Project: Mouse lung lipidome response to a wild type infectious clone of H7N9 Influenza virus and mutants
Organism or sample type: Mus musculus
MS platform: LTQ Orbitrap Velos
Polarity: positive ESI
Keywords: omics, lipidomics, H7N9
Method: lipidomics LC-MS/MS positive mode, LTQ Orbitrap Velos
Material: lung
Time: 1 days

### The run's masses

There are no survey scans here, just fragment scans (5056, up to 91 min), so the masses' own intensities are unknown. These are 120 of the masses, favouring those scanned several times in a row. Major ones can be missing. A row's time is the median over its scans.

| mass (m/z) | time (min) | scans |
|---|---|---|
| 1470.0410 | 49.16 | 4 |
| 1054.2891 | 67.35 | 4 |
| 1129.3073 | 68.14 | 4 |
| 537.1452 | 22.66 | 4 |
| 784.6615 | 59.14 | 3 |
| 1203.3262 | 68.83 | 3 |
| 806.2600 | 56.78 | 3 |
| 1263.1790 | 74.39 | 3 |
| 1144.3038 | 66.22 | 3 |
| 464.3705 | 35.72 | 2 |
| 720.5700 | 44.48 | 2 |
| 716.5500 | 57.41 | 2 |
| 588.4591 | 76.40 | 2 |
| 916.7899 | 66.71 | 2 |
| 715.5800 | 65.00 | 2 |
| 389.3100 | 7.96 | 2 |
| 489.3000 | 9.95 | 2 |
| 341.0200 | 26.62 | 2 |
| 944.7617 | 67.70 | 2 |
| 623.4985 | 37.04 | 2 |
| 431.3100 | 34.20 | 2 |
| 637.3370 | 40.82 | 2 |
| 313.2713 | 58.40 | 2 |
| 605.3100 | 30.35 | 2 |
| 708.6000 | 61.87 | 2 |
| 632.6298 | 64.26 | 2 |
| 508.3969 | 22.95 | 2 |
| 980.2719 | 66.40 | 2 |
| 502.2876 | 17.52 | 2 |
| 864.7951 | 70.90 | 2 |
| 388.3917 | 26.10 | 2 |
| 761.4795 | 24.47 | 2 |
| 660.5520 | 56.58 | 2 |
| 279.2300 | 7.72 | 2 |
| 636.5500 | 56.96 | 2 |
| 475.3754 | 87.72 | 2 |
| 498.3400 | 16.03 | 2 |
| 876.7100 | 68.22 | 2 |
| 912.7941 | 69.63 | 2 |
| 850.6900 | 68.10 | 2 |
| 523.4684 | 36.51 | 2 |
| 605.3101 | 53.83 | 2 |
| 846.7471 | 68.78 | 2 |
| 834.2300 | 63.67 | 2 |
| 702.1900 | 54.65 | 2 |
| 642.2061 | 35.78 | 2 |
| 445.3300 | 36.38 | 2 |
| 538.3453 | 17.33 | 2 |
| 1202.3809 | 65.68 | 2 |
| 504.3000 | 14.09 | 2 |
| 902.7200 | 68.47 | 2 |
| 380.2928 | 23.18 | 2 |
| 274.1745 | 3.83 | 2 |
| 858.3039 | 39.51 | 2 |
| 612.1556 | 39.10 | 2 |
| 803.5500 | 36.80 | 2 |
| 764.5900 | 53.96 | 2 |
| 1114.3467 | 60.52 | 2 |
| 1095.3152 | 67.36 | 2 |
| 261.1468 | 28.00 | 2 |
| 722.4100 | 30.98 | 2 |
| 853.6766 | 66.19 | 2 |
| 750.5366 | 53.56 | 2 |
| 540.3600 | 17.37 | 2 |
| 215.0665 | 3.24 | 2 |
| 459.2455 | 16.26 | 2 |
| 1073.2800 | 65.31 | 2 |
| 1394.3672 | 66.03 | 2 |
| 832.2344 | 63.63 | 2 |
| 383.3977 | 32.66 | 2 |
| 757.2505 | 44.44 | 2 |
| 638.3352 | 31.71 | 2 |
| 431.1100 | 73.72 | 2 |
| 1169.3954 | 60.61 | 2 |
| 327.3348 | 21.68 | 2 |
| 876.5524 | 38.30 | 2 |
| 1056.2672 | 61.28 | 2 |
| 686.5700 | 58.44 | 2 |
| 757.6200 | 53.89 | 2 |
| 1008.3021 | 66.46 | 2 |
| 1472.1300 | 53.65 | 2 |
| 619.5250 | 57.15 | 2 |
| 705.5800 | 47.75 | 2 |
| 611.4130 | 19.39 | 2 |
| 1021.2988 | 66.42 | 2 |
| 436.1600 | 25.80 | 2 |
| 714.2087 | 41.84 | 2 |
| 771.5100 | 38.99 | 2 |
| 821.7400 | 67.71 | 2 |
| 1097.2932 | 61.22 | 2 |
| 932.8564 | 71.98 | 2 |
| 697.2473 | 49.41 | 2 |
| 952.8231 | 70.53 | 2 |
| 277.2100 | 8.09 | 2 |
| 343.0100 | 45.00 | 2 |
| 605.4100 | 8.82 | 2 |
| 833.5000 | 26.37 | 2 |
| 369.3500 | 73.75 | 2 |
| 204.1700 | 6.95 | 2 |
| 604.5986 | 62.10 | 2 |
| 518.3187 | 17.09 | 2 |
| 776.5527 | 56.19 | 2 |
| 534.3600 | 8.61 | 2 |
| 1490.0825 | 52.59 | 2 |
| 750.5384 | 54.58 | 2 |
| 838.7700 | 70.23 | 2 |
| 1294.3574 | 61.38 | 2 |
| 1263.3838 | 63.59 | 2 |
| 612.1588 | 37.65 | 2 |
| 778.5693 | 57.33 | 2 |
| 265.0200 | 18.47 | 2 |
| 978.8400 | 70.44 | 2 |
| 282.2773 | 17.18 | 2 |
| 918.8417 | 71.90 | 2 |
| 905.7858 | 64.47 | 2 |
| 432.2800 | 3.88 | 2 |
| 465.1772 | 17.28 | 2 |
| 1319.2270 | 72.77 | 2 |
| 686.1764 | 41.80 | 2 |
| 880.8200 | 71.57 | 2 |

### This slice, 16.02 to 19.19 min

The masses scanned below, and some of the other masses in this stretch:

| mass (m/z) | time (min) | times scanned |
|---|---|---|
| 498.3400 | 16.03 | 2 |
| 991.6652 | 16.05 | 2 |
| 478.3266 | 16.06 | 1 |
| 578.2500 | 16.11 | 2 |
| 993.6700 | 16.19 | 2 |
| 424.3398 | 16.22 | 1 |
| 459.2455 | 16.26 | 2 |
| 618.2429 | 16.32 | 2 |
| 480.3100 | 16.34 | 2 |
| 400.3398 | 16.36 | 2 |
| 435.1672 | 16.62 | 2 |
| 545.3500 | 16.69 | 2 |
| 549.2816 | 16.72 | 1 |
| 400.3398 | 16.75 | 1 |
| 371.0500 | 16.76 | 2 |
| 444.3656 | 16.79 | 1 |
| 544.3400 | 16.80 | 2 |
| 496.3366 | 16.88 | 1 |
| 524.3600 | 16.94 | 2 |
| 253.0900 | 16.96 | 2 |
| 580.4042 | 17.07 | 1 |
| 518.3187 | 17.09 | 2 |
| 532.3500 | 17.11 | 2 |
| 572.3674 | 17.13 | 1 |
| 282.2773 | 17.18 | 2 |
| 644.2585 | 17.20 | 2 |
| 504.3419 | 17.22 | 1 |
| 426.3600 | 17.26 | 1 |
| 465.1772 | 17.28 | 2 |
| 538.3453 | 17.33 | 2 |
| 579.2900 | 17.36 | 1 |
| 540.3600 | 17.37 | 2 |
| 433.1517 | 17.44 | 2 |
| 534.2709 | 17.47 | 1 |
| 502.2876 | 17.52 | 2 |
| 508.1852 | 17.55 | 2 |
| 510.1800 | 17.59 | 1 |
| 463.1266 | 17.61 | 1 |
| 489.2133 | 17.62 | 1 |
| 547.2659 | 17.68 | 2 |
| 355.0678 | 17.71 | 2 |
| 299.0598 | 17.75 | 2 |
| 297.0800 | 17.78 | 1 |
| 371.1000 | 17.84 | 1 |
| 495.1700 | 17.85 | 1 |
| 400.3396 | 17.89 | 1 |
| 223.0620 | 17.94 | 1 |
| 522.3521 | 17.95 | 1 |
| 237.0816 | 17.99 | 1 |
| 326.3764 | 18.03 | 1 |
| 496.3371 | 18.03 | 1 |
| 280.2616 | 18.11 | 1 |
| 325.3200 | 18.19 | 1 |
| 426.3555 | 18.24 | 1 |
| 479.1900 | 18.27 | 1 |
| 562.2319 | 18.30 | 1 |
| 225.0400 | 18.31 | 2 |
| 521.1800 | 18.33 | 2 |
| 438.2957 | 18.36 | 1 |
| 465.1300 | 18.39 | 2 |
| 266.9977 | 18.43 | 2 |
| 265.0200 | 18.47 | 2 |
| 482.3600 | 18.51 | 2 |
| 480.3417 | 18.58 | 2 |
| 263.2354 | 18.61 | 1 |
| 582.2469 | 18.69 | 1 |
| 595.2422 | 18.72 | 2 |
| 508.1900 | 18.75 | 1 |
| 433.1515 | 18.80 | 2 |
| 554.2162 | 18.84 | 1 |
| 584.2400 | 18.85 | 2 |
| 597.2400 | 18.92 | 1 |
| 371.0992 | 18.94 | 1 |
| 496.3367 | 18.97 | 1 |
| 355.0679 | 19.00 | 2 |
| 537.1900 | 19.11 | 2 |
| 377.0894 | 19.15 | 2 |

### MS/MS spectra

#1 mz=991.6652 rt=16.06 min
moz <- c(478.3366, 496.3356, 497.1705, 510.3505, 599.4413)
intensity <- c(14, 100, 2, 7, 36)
Ion formula C48H101N2O14P2+; adduct and structure open. This scan alone may not settle the call. Confidence 0.97.
Fragment ions:
  m/z 478.3366 C24H48NO8+

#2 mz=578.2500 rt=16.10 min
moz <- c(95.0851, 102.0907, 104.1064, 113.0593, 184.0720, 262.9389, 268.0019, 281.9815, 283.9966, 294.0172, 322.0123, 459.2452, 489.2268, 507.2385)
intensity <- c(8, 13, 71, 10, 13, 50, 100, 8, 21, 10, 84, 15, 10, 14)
By mass alone: 113.0593 C6H9O2+, 104.1064 C5H14NO+, 102.0907 C5H12NO+, 95.0851 C7H11+.

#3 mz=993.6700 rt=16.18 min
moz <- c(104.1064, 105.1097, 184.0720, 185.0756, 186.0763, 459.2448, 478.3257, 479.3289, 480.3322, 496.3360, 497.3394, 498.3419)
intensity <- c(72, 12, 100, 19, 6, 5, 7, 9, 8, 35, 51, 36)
Ion formula probably C48H101N2O14P2+. The selected precursor is its M+2 isotope peak. Confidence 0.68.

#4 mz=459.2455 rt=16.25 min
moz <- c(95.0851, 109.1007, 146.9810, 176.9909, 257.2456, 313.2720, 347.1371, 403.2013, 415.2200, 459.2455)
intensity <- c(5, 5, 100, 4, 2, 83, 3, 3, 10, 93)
Tentatively C=COP(=O)(O)OCC(O)COC(=O)CCCCCCCCCCCCCCC or a related isomer (C21H41O7P, [M+Na]+). Confidence 0.51. Likely class: Glycerophospholipids.
Structure candidates for C21H41O7P [M+Na]+, most likely first:
  C=COP(=O)(O)OCC(O)COC(=O)CCCCCCCCCCCCCCC: 0.25
  CCCCCCCCCCCCCCCC(=O)OCC(O)COP1(=O)OCCO1 (in silico): 0.10
  none of these: 0.65
Fragment ions:
  m/z 95.0851 C7H11+
  m/z 109.1007 C8H13+
  m/z 146.9810 C2H5NaO4P+
  m/z 176.9909 C3H7NaO5P+
  m/z 313.2720 C19H37O3+
  m/z 415.2200 C19H37NaO6P+ (loss of C2H4O)
  m/z 459.2455 precursor

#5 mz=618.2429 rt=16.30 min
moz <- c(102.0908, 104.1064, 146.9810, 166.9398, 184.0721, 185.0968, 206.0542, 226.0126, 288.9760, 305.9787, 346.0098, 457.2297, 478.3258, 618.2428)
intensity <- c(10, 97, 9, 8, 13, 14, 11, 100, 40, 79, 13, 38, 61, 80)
By mass alone: 104.1064 C5H14NO+, 102.0908 C5H12NO+.

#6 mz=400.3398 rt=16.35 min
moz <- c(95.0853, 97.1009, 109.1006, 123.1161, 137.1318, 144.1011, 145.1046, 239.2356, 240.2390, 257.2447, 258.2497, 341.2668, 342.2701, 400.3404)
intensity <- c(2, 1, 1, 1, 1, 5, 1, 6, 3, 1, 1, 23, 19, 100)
Ion formula C23H46NO4+; adduct and structure open. Confidence 1.00. Likely class: Fatty Acyls.
Fragment ions:
  m/z 95.0853 C7H11+
  m/z 109.1006 C8H13+
  m/z 123.1161 C9H15+
  m/z 137.1318 C10H17+
  m/z 144.1011 C7H14NO2+
  m/z 239.2356 C16H31O+
  m/z 341.2668 C20H37O4+ (loss of C3H9N)
  m/z 400.3404 precursor

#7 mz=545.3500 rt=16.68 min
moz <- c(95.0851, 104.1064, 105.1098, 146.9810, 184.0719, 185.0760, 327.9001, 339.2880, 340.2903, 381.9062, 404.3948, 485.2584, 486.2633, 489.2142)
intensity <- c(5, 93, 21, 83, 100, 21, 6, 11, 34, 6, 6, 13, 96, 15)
By mass alone: 104.1064 C5H14NO+, 95.0851 C7H11+.

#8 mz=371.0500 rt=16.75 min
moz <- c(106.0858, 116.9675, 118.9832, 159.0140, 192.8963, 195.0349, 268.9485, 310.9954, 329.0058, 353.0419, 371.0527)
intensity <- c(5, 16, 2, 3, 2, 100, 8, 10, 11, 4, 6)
Reads as metal adduct ion. This scan alone may not settle the call. Confidence 0.68.

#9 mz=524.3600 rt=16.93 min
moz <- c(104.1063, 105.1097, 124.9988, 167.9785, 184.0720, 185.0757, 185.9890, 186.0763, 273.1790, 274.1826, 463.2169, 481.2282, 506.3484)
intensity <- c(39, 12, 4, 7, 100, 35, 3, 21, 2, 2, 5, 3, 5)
Ion formula probably C26H53NO7P+. The selected precursor is its M+2 isotope peak. Confidence 0.75.

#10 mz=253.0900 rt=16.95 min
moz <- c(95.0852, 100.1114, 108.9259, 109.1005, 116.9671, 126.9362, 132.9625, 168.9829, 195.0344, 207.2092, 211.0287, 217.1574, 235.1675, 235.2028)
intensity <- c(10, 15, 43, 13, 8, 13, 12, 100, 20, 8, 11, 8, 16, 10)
By mass alone: 109.1005 C8H13+, 95.0852 C7H11+.

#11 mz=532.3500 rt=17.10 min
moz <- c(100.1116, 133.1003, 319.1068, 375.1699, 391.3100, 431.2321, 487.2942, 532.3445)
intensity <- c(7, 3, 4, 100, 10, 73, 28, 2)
Tentative formulas, best first: C33H46N3O3+ 0.39. Neutral losses: C2H7N to 487.2942. By mass alone: 100.1116 C6H14N+.

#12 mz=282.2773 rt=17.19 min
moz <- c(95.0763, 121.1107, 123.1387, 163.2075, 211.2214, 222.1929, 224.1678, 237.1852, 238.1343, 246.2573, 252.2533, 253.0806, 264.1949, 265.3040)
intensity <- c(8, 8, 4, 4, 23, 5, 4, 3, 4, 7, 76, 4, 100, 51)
Ion formula probably C18H36NO+. Much of the strong signal is not assigned to this ion.

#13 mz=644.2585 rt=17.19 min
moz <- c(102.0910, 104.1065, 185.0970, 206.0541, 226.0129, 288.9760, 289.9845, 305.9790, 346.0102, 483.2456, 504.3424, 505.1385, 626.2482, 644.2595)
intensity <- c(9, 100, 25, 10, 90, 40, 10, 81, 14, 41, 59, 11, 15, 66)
Neutral losses: H2O to 626.2482. By mass alone: 104.1065 C5H14NO+, 102.0910 C5H12NO+.

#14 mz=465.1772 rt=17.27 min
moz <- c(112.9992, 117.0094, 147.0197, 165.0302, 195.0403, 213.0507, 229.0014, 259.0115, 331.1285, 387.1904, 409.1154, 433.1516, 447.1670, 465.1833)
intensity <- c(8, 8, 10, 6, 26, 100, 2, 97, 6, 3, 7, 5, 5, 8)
Tentative formulas, best first: C20H35O8P2+ 0.65. If right, neutral C20H34O8P2, [M+H]+. Assuming C20H35O8P2+: fragment formulas: 447.1670 C20H33O7P2+, 433.1516 C19H31O7P2+, 409.1154 C16H27O8P2+, 259.0115 C6H13O7P2+, 195.0403 C6H12O5P+, 165.0302 C5H10O4P+, 147.0197 C5H8O3P+, 112.9992 CH6O4P+.

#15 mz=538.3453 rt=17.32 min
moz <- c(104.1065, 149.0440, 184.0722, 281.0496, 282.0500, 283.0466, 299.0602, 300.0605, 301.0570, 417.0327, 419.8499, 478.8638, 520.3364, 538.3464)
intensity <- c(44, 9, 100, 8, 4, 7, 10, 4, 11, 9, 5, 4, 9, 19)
Probably LPC 18:1;O, C26H52NO8P, as [M+H]+. Confidence 0.89.
Fragment ions:
  m/z 104.1065 C5H14NO+
  m/z 149.0440 C5H9O5+
  m/z 184.0722 C5H15NO4P+
  m/z 520.3364 C26H51NO7P+ (loss of H2O)
  m/z 538.3464 precursor

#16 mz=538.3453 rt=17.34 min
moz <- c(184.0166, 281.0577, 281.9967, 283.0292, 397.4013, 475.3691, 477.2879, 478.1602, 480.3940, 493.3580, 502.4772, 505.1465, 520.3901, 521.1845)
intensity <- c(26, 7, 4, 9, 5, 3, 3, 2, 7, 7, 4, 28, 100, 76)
Ion formula C26H53NO8P+; adduct and structure open. This scan alone may not settle the call. Much of the strong signal is not assigned to this ion.

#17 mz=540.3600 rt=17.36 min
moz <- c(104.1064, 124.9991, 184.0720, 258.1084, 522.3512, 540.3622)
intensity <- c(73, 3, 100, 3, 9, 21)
Ion C26H55NO8P+, likely [M+H]+ of C26H54NO8P; structure open. Confidence 0.91. Likely class: Glycerophospholipids.
Fragment ions:
  m/z 104.1064 C5H14NO+
  m/z 184.0720 C5H15NO4P+
  m/z 522.3512 C26H53NO7P+ (loss of H2O)
  m/z 540.3622 precursor

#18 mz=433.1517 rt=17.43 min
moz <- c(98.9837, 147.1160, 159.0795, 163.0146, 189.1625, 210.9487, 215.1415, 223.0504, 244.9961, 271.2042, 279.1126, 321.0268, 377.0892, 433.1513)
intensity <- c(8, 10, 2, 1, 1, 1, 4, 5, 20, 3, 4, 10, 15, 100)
Neutral losses: C4H8 to 377.0892. By mass alone: 147.1160 C11H15+.

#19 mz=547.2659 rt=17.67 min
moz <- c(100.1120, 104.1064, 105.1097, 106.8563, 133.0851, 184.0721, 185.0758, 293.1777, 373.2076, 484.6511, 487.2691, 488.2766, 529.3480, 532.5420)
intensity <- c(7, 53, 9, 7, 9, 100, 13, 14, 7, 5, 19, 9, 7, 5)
By mass alone: 133.0851 C6H13O3+, 104.1064 C5H14NO+, 100.1120 C6H14N+.

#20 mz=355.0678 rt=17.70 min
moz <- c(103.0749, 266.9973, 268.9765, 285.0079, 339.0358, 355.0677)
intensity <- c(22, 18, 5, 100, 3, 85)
Reads as siloxane background ion. Confidence 0.95.

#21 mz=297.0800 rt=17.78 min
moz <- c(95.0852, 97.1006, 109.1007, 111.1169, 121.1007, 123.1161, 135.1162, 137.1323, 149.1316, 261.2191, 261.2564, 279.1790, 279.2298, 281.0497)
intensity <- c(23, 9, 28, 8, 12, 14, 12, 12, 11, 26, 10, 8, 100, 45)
Reads as siloxane background ion. This scan alone may not settle the call. Confidence 0.89.

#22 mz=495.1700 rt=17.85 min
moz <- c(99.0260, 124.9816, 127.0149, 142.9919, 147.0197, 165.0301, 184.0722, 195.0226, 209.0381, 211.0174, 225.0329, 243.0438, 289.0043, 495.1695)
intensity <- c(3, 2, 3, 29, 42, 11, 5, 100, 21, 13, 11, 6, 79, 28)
Tentative formulas, best first: C19H32N2O11P+ 0.19.

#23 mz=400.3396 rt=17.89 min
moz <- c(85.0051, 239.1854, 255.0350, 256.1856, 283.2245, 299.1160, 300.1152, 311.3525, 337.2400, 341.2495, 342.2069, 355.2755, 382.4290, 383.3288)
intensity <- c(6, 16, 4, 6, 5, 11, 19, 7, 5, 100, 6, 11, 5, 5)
Ion formula probably C23H46NO4+. Much of the strong signal is not assigned to this ion.

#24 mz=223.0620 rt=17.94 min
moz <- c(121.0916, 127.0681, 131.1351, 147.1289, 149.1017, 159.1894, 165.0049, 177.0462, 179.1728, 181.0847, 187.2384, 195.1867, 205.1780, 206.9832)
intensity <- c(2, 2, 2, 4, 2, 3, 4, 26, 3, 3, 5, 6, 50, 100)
Reads as siloxane background ion. This scan alone may not settle the call. Confidence 0.93.

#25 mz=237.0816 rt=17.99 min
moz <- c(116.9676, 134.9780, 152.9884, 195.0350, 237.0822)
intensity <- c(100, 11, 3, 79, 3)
Reads as inorganic or metal-containing ion. Confidence 0.93.

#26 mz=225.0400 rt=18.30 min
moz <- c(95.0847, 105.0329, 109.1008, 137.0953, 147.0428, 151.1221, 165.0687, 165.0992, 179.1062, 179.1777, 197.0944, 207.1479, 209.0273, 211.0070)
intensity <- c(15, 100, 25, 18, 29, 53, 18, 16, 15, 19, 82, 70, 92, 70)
No annotation.

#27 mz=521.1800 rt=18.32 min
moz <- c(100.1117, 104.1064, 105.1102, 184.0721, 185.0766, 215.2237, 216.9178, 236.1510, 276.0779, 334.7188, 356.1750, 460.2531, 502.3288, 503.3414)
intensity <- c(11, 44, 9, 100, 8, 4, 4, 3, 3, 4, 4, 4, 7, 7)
By mass alone: 104.1064 C5H14NO+, 100.1117 C6H14N+.

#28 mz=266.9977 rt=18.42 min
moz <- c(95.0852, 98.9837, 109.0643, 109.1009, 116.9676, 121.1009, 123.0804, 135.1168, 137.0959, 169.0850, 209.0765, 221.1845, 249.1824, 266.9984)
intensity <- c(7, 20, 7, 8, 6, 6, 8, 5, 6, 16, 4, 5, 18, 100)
No annotation.

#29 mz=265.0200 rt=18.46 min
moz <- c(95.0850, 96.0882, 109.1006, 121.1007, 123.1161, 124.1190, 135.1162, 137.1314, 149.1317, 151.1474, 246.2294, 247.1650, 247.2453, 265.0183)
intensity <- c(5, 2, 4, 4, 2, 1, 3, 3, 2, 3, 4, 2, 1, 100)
No confident match or formula.

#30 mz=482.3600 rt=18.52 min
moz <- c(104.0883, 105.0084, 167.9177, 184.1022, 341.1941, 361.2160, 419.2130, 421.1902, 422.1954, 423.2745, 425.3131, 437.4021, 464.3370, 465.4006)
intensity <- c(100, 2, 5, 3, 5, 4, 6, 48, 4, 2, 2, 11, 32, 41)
Ion formula C24H53NO6P+; adduct and structure open. This scan alone may not settle the call. Much of the strong signal is not assigned to this ion.

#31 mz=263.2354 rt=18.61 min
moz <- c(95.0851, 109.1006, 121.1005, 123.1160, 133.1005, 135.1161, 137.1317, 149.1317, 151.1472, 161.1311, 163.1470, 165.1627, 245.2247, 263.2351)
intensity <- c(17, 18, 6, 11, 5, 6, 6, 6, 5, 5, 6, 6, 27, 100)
Ion formula C18H31O+; adduct and structure open. Confidence 1.00. Likely class: Fatty Acyls.
Fragment ions:
  m/z 95.0851 C7H11+
  m/z 109.1006 C8H13+
  m/z 121.1005 C9H13+
  m/z 123.1160 C9H15+
  m/z 133.1005 C10H13+
  m/z 135.1161 C10H15+
  m/z 137.1317 C10H17+
  m/z 149.1317 C11H17+
  m/z 151.1472 C11H19+
  m/z 161.1311 C12H17+
  m/z 163.1470 C12H19+
  m/z 165.1627 C12H21+ (loss of C6H10O)
  m/z 245.2247 C18H29+ (loss of H2O)
  m/z 263.2351 precursor

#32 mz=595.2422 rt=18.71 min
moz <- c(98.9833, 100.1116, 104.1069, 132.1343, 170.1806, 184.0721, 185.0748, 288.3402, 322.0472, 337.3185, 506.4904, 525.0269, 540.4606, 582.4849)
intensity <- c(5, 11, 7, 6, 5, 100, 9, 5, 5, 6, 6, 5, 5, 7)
By mass alone: 104.1069 C5H14NO+, 100.1116 C6H14N+.

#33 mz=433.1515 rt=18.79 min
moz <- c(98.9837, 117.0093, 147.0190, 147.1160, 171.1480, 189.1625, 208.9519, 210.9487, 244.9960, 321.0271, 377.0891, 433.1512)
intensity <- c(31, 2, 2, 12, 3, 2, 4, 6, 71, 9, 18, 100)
Neutral losses: C4H8 to 377.0891. By mass alone: 147.1160 C11H15+.

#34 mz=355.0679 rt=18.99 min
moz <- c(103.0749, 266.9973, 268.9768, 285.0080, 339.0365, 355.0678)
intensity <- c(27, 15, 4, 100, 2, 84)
Reads as siloxane background ion. Confidence 0.95.

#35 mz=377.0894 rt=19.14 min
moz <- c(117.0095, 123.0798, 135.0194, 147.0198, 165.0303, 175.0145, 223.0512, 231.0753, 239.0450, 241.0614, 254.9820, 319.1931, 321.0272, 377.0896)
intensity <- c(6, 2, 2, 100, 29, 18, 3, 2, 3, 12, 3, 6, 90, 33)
Reads as metal adduct ion. Confidence 0.66.

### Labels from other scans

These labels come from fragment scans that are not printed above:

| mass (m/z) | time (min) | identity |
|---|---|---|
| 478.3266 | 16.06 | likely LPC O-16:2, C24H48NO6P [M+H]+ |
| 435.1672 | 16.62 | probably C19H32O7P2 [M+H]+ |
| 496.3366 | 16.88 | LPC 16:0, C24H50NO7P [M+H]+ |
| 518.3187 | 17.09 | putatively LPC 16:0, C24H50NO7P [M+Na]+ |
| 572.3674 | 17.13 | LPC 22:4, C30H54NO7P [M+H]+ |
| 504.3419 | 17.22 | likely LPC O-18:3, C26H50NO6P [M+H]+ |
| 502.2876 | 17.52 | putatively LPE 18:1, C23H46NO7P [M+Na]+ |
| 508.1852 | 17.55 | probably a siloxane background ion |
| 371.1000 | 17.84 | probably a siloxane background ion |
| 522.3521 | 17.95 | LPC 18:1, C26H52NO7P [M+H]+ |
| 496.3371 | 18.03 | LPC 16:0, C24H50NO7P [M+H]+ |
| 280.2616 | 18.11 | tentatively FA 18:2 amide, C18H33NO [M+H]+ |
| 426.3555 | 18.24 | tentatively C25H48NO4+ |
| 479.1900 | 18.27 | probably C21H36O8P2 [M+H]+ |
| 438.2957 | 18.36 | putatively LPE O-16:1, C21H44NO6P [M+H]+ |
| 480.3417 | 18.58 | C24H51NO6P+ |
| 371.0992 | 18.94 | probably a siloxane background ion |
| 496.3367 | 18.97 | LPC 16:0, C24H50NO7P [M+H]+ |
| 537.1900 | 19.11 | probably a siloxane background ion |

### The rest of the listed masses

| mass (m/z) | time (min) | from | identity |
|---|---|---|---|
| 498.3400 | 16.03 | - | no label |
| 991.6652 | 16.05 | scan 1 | probably C48H101N2O14P2+ |
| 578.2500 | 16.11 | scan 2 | no label |
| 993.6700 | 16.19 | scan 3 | perhaps an isotope peak of C48H101N2O14P2+ |
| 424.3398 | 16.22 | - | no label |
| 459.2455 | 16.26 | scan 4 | tentatively C=COP(=O)(O)OCC(O)COC(=O)CCCCCCCCCCCCCCC or an isomer, C21H41O7P [M+Na]+ |
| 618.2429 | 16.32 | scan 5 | no label |
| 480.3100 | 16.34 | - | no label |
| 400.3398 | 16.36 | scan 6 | C23H46NO4+ |
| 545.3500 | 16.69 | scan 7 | no label |
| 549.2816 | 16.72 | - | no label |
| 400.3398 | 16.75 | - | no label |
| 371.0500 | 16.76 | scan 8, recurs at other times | probably a metal adduct ion (perhaps background, or a peak's tail) |
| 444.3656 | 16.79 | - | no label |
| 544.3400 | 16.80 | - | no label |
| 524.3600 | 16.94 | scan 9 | perhaps an isotope peak of C26H53NO7P+ |
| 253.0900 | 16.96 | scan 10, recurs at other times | no label (perhaps background, or a peak's tail) |
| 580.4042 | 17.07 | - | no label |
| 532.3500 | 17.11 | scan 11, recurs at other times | no label (perhaps background, or a peak's tail) |
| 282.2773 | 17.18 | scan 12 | tentatively C18H36NO+ (the spectrum may be mixed) |
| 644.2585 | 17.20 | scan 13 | no label |
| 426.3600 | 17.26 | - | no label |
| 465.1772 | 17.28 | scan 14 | no label |
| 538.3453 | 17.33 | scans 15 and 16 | likely LPC 18:1;O, C26H52NO8P [M+H]+ |
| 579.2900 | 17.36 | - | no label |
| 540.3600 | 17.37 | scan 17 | probably C26H54NO8P [M+H]+ |
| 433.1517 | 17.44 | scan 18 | no label |
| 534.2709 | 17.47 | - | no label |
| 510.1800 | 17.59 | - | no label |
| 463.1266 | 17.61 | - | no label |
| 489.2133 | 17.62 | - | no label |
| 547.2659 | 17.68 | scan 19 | no label |
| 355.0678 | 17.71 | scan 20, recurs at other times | probably a siloxane background ion (perhaps background, or a peak's tail) |
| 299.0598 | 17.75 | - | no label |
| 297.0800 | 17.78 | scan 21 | probably a siloxane background ion |
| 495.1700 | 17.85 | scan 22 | no label |
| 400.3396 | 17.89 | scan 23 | tentatively C23H46NO4+ (the spectrum may be mixed) |
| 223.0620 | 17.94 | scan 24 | probably a siloxane background ion |
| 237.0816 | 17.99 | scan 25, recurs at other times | probably an inorganic or metal-containing ion (perhaps background, or a peak's tail) |
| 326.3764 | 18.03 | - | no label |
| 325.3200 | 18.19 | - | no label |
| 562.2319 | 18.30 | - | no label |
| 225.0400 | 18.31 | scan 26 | no label |
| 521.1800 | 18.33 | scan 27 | no label |
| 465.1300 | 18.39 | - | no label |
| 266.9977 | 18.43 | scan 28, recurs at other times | no label (perhaps background, or a peak's tail) |
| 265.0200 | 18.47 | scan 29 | no label |
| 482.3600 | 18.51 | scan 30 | probably C24H53NO6P+ (the spectrum may be mixed) |
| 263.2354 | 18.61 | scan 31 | C18H31O+ |
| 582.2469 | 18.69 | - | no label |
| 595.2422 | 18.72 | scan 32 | no label |
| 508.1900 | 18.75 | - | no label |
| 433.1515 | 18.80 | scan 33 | no label |
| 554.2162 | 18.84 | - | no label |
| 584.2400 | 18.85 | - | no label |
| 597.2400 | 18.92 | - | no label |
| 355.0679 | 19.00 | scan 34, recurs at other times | probably a siloxane background ion (perhaps background, or a peak's tail) |
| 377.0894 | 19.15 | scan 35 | probably a metal adduct ion |